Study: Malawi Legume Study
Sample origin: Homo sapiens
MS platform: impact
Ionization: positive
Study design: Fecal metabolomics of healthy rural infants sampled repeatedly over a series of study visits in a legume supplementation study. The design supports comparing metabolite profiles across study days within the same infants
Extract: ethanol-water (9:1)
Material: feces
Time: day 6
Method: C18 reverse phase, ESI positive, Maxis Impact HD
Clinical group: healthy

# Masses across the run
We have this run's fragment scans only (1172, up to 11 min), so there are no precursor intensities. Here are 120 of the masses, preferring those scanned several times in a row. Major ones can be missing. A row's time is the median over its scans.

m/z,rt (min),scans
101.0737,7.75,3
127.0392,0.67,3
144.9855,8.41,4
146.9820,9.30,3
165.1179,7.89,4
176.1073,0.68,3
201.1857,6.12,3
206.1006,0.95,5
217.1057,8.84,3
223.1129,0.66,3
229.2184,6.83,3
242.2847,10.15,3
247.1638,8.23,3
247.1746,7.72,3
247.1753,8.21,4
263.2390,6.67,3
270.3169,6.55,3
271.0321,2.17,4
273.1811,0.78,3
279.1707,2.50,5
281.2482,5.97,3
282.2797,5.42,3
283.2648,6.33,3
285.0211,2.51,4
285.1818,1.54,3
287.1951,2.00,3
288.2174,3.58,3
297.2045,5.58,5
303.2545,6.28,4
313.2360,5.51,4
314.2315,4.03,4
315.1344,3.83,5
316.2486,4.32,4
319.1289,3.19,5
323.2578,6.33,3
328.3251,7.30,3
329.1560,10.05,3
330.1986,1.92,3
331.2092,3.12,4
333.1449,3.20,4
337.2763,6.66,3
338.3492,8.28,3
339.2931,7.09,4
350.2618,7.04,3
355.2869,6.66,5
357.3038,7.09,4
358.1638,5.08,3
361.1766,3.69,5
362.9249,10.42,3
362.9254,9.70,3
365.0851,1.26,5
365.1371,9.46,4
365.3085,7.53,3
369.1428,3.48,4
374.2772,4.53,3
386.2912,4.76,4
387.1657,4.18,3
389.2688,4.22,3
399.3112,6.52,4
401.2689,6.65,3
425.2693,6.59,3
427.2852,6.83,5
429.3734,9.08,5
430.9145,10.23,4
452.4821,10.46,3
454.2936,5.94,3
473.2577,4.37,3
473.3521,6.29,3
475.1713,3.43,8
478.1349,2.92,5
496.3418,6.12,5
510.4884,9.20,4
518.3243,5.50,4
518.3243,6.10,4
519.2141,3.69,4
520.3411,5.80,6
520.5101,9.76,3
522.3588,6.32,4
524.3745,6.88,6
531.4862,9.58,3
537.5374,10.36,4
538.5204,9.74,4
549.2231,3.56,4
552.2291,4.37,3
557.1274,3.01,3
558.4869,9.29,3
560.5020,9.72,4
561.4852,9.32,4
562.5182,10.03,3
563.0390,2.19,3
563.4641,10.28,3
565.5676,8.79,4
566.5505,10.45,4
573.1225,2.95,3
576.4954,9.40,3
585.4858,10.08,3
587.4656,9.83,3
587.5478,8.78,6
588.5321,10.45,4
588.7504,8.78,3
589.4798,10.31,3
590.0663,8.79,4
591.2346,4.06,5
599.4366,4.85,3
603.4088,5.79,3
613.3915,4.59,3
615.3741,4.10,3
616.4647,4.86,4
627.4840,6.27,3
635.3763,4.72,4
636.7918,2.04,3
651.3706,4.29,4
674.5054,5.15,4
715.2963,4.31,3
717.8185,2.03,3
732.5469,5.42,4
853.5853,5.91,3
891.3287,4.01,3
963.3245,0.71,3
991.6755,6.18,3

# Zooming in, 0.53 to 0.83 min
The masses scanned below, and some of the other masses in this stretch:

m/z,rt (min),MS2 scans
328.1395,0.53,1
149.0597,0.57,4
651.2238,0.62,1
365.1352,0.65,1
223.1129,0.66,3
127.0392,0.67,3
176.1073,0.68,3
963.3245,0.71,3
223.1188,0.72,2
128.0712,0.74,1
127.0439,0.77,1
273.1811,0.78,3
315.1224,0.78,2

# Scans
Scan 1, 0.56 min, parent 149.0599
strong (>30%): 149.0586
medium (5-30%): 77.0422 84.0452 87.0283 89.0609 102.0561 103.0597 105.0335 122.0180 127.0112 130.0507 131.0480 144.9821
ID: Likely formula C9H8O2 ([M+H]+, ion C9H9O2+).

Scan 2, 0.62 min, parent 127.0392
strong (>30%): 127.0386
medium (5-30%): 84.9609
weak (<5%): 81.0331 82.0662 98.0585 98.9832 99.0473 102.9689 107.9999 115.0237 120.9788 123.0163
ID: The ion is C6H7O3+. A better scan would help confirm this.

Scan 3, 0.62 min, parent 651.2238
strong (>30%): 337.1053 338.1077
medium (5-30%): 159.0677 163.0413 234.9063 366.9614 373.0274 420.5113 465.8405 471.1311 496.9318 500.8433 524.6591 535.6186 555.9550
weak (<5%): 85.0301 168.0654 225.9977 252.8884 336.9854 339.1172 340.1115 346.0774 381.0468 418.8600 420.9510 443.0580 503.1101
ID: Tentative composition C36H36NaO10+. This ion alone may not settle the call. Estimated probability 0.51.
Peaks:
- 471.1311 C24H23O10+

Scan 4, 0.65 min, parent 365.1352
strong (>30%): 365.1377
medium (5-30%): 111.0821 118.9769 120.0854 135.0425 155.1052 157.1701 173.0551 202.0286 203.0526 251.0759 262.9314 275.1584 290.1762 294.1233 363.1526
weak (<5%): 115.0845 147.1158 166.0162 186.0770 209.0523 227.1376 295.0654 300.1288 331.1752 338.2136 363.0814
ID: Tentative composition C20H22NaO5+. This ion alone may not settle the call.

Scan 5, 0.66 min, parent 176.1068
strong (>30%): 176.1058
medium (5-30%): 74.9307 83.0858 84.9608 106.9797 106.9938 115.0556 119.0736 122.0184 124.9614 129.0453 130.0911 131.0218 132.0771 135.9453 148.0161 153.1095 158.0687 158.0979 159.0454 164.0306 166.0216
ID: Tentative composition C11H14NO+.

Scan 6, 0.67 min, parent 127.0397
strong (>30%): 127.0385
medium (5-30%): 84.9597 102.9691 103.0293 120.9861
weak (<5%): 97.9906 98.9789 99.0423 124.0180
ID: Tentative composition C6H7O3+. A better scan would help confirm this.

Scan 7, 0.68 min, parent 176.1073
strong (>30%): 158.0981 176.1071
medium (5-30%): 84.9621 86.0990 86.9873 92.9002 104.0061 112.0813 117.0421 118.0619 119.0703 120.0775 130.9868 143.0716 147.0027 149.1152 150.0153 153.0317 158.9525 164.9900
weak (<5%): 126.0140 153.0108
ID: Tentative composition C11H14NO+.

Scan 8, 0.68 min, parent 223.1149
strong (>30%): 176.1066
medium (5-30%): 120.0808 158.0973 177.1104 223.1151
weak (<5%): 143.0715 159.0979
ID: No annotation.

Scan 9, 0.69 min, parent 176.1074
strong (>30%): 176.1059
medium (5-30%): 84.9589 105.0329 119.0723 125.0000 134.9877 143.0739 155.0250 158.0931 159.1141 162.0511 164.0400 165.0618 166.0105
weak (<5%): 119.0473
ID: Tentative composition C11H14NO+.

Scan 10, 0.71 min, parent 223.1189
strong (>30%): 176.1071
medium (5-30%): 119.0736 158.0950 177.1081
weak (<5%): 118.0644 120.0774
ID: Formula candidates: C10H15N4O2+, score 0.09.

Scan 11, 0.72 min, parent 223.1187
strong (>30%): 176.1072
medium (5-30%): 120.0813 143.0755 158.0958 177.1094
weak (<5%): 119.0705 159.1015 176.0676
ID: Formula candidates: C10H15N4O2+, score 0.14. By mass alone: 120.0813 C8H10N+.

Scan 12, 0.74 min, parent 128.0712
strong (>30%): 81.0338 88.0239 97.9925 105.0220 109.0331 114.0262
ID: Tentative composition C6H10NO2+.

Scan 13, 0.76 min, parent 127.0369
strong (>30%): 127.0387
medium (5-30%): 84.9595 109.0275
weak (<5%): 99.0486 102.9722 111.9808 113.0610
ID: Tentative composition C6H7O3+.

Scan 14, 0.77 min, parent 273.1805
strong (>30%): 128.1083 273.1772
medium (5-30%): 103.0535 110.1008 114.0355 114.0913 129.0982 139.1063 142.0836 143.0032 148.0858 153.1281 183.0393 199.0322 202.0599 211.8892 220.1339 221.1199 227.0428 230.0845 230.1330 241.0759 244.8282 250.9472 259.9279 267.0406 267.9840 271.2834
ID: Likely formula C13H24N2O4 ([M+H]+, ion C13H25N2O4+). A better scan would help confirm this. Estimated probability 0.72.
Peaks:
- 220.1339 C13H18NO2+ loss of 2 H2O + NH3
- 153.1281 C10H17O+
- 128.1083 C7H14NO+
- 114.0913 C6H12NO+
- 103.0535 C8H7+

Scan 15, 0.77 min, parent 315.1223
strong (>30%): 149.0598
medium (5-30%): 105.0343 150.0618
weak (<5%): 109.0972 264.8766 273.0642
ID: Likely Diethylene glycol dibenzoate, O=C(OCCOCCOC(=O)c1ccccc1)c1ccccc1 (C18H18O5, [M+H]+). A better scan would help confirm this. Estimated probability 0.87.
Chance of each structure for C18H18O5 [M+H]+:
- Diethylene glycol dibenzoate, O=C(OCCOCCOC(=O)c1ccccc1)c1ccccc1: 87%
- not listed: 13%
Peaks:
- 149.0598 C9H9O2+
- 105.0343 C7H5O+ benzoyl

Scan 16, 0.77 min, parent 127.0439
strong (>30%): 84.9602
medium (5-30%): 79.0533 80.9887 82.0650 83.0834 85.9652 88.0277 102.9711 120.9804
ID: Reads as inorganic or metal-containing ion. Estimated probability 0.80.

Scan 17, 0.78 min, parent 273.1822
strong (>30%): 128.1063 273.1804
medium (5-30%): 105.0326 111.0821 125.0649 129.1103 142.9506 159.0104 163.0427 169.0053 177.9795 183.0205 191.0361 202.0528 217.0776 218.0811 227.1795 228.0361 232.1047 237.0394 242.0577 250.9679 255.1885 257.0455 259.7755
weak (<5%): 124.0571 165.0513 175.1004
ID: Likely formula C13H24N2O4 ([M+H]+, ion C13H25N2O4+). Estimated probability 0.77. Class: Carboxylic acids and derivatives.
Peaks:
- 273.1804 C13H25N2O4+ precursor
- 128.1063 C7H14NO+
- 105.0326 C7H5O+

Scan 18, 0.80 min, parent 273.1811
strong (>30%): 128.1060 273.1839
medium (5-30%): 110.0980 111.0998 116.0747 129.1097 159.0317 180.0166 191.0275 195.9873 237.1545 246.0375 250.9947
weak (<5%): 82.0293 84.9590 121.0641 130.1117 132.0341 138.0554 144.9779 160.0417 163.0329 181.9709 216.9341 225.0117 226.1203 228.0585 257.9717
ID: Likely formula C13H24N2O4 ([M+H]+, ion C13H25N2O4+). Estimated probability 0.84. Class: Carboxylic acids and derivatives.
Peaks:
- 273.1839 C13H25N2O4+ precursor
- 138.0554 C7H8NO2+
- 128.1060 C7H14NO+
- 82.0293 C4H4NO+

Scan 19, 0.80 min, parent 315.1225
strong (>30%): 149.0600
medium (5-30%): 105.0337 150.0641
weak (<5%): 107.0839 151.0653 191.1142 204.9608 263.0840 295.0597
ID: Likely formula C18H18O5 ([M+H]+, ion C18H19O5+). A better scan would help confirm this. Estimated probability 0.82.
Chance of each structure for C18H18O5 [M+H]+:
- Diethylene glycol dibenzoate, O=C(OCCOCCOC(=O)c1ccccc1)c1ccccc1: 34%
- not listed: 66%
Peaks:
- 149.0600 C9H9O2+
- 105.0337 C7H5O+

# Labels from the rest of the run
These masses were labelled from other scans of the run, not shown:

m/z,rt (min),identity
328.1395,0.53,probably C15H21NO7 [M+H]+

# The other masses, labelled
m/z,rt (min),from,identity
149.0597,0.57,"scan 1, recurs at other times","probably C9H8O2 [M+H]+ (perhaps background, or a peak's tail)"
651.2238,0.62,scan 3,tentatively C36H36NaO10+
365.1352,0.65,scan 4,tentatively C20H22NaO5+
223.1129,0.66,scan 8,not assigned
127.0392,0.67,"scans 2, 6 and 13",probably C6H7O3+
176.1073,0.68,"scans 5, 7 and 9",tentatively C11H14NO+
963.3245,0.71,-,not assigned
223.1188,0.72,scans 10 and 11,not assigned
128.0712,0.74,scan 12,tentatively C6H10NO2+
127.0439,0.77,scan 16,probably an inorganic or metal-containing ion
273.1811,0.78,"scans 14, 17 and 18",probably C13H24N2O4 [M+H]+
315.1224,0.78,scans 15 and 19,"likely Diethylene glycol dibenzoate, C18H18O5 [M+H]+, usually a lab contaminant"